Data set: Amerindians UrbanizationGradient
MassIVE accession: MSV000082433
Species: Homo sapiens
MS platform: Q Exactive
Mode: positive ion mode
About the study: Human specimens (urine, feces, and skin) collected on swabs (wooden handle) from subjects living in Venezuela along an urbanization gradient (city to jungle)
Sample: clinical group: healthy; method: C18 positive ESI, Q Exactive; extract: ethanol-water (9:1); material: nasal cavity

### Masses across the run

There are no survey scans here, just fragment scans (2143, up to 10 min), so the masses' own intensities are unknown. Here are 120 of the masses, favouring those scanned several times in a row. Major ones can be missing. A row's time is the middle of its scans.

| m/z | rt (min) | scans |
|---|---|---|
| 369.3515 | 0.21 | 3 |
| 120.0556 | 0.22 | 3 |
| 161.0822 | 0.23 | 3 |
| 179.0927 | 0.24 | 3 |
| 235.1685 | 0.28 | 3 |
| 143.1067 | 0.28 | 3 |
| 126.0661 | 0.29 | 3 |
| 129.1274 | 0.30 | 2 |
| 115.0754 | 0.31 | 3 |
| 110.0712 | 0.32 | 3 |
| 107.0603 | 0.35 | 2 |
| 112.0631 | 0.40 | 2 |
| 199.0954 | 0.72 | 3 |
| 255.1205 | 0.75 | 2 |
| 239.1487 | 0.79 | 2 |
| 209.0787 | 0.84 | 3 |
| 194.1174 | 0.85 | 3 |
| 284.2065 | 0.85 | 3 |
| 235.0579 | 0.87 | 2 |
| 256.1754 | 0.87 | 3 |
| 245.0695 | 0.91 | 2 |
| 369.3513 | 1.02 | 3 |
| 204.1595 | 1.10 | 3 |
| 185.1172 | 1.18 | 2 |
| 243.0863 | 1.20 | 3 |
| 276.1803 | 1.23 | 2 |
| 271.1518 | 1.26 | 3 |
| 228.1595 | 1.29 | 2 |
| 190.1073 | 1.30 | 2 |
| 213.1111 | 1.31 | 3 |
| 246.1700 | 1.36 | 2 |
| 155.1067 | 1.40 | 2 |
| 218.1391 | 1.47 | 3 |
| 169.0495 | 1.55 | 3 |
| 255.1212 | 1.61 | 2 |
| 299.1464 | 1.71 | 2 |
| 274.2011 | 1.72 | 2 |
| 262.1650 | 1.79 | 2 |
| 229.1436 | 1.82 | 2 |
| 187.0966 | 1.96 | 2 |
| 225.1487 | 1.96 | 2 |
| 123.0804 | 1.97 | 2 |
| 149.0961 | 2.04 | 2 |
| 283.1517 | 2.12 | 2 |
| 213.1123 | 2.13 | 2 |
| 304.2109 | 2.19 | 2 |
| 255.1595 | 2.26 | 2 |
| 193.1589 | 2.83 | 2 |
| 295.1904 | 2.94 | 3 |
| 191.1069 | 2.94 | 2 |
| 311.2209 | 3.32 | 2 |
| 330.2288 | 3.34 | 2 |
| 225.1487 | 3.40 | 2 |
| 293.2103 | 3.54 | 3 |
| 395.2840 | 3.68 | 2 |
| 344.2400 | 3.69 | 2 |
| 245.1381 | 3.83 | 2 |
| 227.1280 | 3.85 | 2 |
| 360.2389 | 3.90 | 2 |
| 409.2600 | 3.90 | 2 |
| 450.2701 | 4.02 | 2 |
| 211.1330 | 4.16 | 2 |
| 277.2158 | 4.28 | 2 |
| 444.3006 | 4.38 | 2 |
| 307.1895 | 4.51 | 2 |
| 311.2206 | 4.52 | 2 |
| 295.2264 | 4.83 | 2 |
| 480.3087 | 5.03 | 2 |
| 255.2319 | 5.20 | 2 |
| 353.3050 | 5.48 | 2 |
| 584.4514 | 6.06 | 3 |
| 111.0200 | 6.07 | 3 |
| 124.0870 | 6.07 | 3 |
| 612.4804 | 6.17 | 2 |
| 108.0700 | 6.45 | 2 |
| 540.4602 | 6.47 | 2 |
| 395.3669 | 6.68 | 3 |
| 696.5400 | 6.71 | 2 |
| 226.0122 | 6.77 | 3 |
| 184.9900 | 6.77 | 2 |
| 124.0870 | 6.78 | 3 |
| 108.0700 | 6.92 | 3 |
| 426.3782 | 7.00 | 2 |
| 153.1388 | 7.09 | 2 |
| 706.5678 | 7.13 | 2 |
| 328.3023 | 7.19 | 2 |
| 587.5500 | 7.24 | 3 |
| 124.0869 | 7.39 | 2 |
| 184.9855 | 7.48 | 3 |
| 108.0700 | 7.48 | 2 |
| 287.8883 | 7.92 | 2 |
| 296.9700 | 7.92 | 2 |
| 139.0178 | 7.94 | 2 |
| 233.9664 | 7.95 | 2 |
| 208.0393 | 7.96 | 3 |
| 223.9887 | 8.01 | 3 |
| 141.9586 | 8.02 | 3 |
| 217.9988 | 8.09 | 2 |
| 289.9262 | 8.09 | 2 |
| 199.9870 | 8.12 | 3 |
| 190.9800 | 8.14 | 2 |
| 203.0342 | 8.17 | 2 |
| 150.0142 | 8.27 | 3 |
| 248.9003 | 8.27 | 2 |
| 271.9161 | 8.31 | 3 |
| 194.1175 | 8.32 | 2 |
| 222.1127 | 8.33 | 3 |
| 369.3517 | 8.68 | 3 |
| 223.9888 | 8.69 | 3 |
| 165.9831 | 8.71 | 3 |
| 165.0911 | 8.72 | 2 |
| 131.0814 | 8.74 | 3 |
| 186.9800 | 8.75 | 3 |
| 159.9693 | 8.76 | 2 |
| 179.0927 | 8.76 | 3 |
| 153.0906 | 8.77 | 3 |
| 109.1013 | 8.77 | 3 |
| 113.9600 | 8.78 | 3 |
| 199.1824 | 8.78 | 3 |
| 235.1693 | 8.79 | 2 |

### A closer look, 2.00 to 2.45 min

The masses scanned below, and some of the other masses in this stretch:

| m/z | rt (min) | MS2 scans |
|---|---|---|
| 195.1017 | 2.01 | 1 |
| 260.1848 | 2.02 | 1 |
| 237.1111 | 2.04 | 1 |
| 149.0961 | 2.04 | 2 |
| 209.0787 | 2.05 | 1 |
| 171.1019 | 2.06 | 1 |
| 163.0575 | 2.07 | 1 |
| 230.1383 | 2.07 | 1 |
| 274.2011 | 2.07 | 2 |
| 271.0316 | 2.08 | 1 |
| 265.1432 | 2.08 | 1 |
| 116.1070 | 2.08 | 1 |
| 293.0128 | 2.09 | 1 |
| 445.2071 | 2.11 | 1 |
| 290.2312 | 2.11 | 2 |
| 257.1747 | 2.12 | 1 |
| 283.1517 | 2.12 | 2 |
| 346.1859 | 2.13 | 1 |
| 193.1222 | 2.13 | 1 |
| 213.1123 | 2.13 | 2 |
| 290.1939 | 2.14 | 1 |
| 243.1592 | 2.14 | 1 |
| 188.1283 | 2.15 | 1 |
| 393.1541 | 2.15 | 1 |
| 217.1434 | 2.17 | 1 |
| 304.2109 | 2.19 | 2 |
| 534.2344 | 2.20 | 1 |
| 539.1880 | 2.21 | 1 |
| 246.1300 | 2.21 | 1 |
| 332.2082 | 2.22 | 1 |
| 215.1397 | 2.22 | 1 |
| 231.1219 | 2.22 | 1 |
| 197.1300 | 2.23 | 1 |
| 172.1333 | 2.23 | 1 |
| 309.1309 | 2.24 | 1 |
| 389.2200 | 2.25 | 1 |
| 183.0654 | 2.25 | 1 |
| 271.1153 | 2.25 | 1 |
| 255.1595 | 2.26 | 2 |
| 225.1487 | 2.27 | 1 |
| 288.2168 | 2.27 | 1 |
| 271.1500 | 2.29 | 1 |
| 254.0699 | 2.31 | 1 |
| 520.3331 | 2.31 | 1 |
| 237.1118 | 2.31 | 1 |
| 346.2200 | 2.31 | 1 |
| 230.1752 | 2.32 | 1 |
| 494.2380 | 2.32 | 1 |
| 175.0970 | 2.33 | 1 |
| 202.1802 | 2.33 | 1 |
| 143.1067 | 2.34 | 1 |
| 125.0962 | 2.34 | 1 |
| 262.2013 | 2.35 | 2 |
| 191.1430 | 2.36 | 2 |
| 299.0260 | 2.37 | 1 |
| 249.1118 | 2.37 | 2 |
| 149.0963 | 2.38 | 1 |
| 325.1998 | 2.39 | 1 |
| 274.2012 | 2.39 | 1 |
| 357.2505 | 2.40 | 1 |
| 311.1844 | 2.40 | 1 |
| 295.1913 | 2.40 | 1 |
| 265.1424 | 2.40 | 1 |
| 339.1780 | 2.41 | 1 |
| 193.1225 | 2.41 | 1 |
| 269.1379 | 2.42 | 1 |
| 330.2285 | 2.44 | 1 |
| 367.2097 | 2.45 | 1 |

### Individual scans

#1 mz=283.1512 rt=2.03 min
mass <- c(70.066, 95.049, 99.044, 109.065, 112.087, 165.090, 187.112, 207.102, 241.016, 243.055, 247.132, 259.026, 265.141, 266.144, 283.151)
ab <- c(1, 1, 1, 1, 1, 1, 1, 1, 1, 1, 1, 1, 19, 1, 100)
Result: C13H24NaO5+; most likely C13H24O5 as [M+Na]+. No structure assigned.

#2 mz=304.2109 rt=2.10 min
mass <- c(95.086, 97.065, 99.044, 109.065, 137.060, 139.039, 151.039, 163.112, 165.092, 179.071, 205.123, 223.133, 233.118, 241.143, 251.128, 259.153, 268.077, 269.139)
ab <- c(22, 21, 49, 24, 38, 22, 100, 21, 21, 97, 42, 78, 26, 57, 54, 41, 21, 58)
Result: Tentative composition C15H30NO5+. A better scan would help confirm this.

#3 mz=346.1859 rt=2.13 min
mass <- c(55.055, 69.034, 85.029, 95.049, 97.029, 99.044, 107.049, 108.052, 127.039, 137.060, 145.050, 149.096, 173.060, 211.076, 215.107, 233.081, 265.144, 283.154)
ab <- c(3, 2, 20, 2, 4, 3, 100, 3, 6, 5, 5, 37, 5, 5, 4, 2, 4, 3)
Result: [M+NH4]+ of C16H24O7; a weak lead is Rhododendrin, CC(CCc1ccc(O)cc1)OC1OC(CO)C(O)C(O)C1O or something close to it. Class: Fatty Acyls.

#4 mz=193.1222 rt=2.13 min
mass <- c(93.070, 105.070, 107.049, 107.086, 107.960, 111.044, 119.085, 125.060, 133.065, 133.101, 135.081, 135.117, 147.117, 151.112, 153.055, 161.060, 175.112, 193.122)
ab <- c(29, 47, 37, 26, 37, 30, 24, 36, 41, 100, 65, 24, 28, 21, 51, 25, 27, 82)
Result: C12H17O2+; most likely C12H16O2 as [M+H]+. No structure assigned.

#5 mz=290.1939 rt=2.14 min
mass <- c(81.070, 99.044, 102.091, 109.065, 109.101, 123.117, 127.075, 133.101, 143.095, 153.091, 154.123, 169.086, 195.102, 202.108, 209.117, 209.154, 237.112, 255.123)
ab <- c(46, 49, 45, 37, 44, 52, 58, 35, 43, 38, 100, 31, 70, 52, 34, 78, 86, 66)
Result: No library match. Formula: undetermined. Fragments with one fitting formula: 123.117 C9H15+, 109.101 C8H13+, 81.070 C6H9+.

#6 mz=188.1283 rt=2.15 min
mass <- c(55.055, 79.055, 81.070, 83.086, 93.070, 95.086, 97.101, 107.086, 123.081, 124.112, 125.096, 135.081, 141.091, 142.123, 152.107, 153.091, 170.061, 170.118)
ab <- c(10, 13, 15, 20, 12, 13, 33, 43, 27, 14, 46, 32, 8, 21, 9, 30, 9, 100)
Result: [M+H]+ of C9H17NO3; best candidate, uncertain: 9-amino-9-oxononanoic acid, NC(=O)CCCCCCCC(=O)O. Class: Fatty Acyls.
Chance of each structure for C9H17NO3 [M+H]+:
- 0.50 9-amino-9-oxononanoic acid, NC(=O)CCCCCCCC(=O)O
- 0.07 8-amino-7-oxononanoic acid, CC(N)C(=O)CCCCCC(=O)O
- 0.05 8-amino-2-methyl-8-oxooctanoic acid, CC(CCCCCC(N)=O)C(=O)O
- 0.38 other

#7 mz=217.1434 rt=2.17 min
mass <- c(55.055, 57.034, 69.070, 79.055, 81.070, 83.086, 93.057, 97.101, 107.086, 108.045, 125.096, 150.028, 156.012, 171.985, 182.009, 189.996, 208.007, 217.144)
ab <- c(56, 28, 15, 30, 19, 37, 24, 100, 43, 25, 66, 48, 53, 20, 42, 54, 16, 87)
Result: Tentatively the lipid MG 8:1 (C11H20O4, [M+H]+).

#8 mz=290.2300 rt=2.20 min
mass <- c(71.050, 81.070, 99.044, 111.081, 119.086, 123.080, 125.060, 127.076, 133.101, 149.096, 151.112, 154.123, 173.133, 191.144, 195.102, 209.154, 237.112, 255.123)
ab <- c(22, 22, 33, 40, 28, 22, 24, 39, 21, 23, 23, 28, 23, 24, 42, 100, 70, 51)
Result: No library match. Formula: undetermined. Fragments with one fitting formula: 81.070 C6H9+, 71.050 C4H7O+.

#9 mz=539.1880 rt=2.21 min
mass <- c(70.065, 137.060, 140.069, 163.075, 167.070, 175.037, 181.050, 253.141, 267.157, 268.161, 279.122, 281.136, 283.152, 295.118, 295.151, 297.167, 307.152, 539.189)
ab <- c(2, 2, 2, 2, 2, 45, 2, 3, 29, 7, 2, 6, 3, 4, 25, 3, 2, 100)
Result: [M+Na]+ of C27H32O10; a weak lead is COc1cc(C(O)C(CO)Oc2ccc(C(O)C(CO)c3ccc(O)c(OC)c3)cc2OC)ccc1O or something close to it. Another ion of the same compound would help confirm this.

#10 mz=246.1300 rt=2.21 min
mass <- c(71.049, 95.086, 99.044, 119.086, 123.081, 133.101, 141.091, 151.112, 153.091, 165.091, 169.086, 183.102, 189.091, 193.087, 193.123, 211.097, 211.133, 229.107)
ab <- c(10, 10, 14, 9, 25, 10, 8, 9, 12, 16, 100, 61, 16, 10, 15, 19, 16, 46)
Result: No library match. Formula: undetermined. Fragments with one fitting formula: 119.086 C9H11+, 95.086 C7H11+.

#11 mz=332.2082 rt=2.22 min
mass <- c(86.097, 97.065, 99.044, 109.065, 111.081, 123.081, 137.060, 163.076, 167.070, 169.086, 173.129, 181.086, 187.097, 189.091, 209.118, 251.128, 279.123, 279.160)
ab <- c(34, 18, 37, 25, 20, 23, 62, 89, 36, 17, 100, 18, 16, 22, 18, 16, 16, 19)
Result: Tentative composition C16H30NO6+. A better scan would help confirm this.

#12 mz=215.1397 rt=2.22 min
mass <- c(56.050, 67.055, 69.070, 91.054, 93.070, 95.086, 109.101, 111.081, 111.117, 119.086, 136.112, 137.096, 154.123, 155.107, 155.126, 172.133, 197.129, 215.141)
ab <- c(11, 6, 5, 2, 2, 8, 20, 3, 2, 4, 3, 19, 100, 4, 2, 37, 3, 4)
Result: Likely Dethiobiotin, CC1NC(=O)NC1CCCCCC(=O)O (C10H18N2O3, [M+H]+).
Chance of each structure for C10H18N2O3 [M+H]+:
- 0.78 Dethiobiotin, CC1NC(=O)NC1CCCCCC(=O)O
- 0.22 other

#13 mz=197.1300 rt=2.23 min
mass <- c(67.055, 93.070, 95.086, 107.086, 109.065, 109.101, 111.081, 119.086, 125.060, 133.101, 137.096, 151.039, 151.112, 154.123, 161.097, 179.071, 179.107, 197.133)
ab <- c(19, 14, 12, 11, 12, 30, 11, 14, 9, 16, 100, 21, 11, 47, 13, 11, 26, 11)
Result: Comes out with scan 12, and together they fit one molecule, C10H18N2O3, as [M+H]+ there and [M+H-H2O]+ here. Without that clue: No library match. Formula: undetermined. Fragments with one fitting formula: 119.086 C9H11+, 109.101 C8H13+, 95.086 C7H11+, 93.070 C7H9+, 67.055 C5H7+.

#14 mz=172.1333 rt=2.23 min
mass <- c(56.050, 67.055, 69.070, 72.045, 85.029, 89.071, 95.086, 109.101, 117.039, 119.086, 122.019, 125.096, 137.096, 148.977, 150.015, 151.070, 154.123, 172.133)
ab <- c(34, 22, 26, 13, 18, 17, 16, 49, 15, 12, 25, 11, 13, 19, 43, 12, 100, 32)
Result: C9H18NO2+; most likely C9H17NO2 as [M+H]+. No structure assigned.

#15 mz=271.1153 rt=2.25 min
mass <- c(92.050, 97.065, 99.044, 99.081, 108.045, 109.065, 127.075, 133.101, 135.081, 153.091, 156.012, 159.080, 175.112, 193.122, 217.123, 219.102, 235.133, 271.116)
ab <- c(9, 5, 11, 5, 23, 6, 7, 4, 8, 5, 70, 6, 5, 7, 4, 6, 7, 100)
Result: Composition C11H20NaO6+; not identified further. Another ion of the same compound would help confirm this.

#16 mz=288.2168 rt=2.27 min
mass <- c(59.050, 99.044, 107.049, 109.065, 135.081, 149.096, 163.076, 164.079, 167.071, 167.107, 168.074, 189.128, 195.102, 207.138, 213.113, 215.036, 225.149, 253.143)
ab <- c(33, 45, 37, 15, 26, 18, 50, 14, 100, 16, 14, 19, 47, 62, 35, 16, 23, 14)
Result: C15H30NO4+; most likely C15H26O4 as [M+NH4]+. No structure assigned. A better scan would help confirm this.

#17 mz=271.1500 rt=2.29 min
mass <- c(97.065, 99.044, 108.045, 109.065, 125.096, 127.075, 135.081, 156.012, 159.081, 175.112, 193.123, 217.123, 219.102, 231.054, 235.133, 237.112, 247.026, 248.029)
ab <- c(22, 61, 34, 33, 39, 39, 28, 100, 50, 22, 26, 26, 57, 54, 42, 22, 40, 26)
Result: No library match. Formula: undetermined.

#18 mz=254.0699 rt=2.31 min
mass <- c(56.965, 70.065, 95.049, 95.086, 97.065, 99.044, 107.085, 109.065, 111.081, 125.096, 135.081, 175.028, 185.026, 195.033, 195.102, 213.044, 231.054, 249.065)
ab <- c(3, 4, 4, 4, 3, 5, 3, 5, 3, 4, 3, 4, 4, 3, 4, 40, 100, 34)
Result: Likely metal adduct ion.

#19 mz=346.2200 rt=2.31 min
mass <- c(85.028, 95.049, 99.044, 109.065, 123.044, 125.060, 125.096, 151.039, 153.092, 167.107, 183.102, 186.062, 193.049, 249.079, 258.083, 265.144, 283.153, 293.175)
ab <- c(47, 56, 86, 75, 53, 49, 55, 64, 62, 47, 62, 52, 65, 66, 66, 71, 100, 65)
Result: C17H32NO6+; most likely C17H28O6 as [M+NH4]+. No structure assigned.

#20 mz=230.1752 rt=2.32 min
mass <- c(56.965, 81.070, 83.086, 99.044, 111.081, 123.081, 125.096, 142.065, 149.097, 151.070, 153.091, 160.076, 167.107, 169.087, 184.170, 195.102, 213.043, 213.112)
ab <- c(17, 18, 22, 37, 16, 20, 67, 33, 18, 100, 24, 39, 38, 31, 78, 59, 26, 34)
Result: C12H24NO3+; most likely C12H23NO3 as [M+H]+. No structure assigned.

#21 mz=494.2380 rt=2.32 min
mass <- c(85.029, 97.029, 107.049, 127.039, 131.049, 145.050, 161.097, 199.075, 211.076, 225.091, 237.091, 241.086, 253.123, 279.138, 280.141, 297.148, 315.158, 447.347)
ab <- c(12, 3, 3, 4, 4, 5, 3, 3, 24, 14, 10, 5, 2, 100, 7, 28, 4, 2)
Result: C25H36NO9+; most likely C25H32O9 as [M+NH4]+. No structure assigned. Some main peaks are unassigned, so the spectrum may be mixed.

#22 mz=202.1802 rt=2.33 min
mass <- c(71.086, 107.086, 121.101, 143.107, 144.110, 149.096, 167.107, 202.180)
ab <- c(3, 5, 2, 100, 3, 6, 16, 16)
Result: Likely Hexanoylcholine, CCCCCC(=O)OCC[N+](C)(C)C (C11H24NO2, [M]+).
Chance of each structure for C11H24NO2 [M]+:
- 0.72 Hexanoylcholine, CCCCCC(=O)OCC[N+](C)(C)C
- 0.28 other

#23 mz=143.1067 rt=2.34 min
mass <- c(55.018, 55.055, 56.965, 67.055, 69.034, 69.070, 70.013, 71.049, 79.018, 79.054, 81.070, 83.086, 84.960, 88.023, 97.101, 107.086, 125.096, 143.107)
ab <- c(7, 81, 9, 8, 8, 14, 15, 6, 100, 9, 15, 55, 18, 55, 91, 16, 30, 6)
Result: Composition C8H15O2+; not identified further. May be an in-source fragment.

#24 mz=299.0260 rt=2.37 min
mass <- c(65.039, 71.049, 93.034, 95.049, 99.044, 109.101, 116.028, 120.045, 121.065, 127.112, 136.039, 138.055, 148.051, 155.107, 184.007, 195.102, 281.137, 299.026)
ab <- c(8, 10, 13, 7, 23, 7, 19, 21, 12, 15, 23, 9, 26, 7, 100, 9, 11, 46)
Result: C10H11N4O3S2+; most likely C10H10N4O3S2 as [M+H]+. No structure assigned.
Chance of each structure for C10H10N4O3S2 [M+H]+:
- 0.15 Cc1nnc(NS(=O)(=O)c2ccc(NC=O)cc2)s1 (in silico)
- 0.85 other

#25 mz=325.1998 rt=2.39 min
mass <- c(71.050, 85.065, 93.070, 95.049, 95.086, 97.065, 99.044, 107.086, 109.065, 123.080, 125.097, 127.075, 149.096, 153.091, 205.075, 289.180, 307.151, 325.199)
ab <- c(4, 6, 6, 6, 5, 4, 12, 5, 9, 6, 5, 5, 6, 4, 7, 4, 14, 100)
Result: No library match. Formula: undetermined. Neutral losses: 2 H2O to 289.180. Fragments with one fitting formula: 107.086 C8H11+, 95.086 C7H11+, 95.049 C6H7O+, 93.070 C7H9+, 85.065 C5H9O+.

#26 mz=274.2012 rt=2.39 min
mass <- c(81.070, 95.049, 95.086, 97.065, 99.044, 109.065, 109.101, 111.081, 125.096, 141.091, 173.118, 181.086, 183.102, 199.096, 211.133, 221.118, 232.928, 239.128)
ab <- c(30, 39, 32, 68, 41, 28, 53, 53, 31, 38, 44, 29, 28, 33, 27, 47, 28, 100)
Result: C14H28NO4+; most likely C14H24O4 as [M+NH4]+. No structure assigned.

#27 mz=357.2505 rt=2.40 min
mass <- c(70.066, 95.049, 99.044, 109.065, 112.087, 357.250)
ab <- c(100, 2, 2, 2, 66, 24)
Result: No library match. Tentative formulas, best first: C17H33N4O4+ 0.14. Fragments with one fitting formula: 70.066 C4H8N+. Possible markers: 70.066 (proline immonium).

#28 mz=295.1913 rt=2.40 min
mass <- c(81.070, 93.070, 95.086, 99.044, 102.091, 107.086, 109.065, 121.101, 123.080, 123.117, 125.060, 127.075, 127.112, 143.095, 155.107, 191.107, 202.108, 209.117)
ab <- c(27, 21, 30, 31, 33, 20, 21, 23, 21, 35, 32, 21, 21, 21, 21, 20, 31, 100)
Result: C17H27O4+; most likely C17H26O4 as [M+H]+. No structure assigned.

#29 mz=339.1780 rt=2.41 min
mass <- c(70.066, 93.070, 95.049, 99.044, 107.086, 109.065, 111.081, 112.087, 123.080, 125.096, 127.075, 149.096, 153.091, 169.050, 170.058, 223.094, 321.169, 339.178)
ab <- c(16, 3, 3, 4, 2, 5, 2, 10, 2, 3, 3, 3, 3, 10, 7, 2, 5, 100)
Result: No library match. Tentative formulas, best first: C12H28N4O5P+ 0.43; C14H23N6O4+ 0.16. Fragments with one fitting formula: 112.087 C5H10N3+, 107.086 C8H11+, 99.044 C5H7O2+, 93.070 C7H9+, 70.066 C4H8N+. Possible markers: 70.066 (proline immonium).

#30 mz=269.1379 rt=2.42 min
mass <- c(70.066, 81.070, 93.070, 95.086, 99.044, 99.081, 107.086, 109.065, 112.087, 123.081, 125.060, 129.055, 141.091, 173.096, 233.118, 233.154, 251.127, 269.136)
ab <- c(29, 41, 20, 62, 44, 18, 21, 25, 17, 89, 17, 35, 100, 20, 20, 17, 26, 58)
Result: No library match. Formula: undetermined. Neutral losses: H2O to 251.127, 2 H2O to 233.118, C6H10O5 to 107.086. Fragments with one fitting formula: 107.086 C8H11+, 95.086 C7H11+, 93.070 C7H9+, 81.070 C6H9+, 70.066 C4H8N+. Possible markers: 70.066 (proline immonium).

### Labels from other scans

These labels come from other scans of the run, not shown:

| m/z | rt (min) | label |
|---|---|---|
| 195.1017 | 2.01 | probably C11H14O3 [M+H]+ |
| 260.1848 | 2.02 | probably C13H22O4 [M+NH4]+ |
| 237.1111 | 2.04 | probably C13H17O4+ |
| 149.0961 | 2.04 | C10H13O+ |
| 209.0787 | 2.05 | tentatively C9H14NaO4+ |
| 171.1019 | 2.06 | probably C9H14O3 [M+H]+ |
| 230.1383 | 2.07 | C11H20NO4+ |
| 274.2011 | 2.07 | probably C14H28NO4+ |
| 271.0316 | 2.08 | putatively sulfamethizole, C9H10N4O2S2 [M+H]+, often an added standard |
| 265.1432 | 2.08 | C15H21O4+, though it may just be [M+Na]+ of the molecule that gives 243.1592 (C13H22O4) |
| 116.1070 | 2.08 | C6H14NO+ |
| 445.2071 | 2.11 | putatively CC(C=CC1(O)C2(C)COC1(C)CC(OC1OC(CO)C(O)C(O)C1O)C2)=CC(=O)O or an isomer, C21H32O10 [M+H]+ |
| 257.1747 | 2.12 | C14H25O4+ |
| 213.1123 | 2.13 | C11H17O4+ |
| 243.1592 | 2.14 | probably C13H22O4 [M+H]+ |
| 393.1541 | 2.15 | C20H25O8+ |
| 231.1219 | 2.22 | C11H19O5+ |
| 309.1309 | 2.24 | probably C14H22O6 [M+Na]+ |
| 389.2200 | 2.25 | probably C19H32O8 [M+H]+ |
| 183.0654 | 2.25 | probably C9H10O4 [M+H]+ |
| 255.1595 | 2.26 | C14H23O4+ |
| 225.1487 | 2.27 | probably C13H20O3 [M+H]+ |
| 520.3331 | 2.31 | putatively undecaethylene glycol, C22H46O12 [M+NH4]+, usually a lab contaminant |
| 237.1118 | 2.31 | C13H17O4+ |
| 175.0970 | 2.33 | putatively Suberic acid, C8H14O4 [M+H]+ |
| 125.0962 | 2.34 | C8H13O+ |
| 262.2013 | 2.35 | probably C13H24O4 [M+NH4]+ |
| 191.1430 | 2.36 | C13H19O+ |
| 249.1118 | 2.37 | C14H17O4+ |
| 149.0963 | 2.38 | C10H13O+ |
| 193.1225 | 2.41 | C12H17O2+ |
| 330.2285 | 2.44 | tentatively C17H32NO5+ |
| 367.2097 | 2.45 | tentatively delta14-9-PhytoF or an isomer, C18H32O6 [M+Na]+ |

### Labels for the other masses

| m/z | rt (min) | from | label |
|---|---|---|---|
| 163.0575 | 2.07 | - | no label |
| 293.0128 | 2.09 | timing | probably [M+Na]+ of the molecule that gives 271.0316 (putatively sulfamethizole), often an added standard |
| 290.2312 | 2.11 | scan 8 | no label |
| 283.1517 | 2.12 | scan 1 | probably C13H24O5 [M+Na]+ |
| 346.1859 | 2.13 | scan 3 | tentatively Rhododendrin or an isomer, C16H24O7 [M+NH4]+ |
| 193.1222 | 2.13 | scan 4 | probably C12H16O2 [M+H]+ |
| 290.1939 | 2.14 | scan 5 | no label |
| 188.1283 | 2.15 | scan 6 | tentatively 9-amino-9-oxononanoic acid, C9H17NO3 [M+H]+ |
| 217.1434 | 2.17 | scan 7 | tentatively MG 8:1, C11H20O4 [M+H]+ |
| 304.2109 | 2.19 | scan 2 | tentatively C15H30NO5+ |
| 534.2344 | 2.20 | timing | probably [M+NH4]+ of the molecule that gives 539.1880 (C27H32O10) |
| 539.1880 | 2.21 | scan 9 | tentatively COc1cc(C(O)C(CO)Oc2ccc(C(O)C(CO)c3ccc(O)c(OC)c3)cc2OC)ccc1O or an isomer, C27H32O10 [M+Na]+ |
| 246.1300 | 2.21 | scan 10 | no label |
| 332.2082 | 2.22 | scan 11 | tentatively C16H30NO6+ |
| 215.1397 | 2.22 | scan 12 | likely Dethiobiotin, C10H18N2O3 [M+H]+ |
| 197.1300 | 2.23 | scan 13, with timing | probably [M+H-H2O]+ of the molecule that gives 215.1397 (likely Dethiobiotin) |
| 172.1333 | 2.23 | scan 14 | probably C9H17NO2 [M+H]+ |
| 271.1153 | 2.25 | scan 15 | probably C11H20NaO6+ |
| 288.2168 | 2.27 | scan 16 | probably C15H26O4 [M+NH4]+ |
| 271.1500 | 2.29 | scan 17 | no label |
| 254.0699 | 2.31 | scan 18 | probably a metal adduct ion |
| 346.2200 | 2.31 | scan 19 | probably C17H28O6 [M+NH4]+ |
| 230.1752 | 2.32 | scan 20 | probably C12H23NO3 [M+H]+ |
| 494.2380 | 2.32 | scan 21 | probably C25H32O9 [M+NH4]+ (the spectrum may be mixed) |
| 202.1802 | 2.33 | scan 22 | likely Hexanoylcholine, C11H24NO2 [M]+ |
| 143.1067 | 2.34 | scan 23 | C8H15O2+ |
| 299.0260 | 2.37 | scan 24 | probably C10H10N4O3S2 [M+H]+ |
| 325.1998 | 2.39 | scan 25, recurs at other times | no label (perhaps background, or a peak's tail) |
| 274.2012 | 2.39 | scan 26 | probably C14H24O4 [M+NH4]+ |
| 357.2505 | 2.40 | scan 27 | no label |
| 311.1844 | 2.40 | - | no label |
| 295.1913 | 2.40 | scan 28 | probably C17H26O4 [M+H]+ |
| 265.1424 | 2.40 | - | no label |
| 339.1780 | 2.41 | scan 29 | no label |
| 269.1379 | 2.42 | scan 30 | no label |

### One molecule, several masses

- At 2.08 min, 2 masses probably come from one molecule, putatively sulfamethizole (C9H10N4O2S2), often an added standard: 271.0316 [M+H]+ and 293.0128 [M+Na]+.
- At 2.21 min, 2 masses probably come from one molecule, tentatively COc1cc(C(O)C(CO)Oc2ccc(C(O)C(CO)c3ccc(O)c(OC)c3)cc2OC)ccc1O or an isomer (C27H32O10): 539.1880 [M+Na]+ and 534.2344 [M+NH4]+.
- At 2.22 min, 2 masses probably come from one molecule, likely Dethiobiotin (C10H18N2O3): 215.1397 [M+H]+ and 197.1300 [M+H-H2O]+.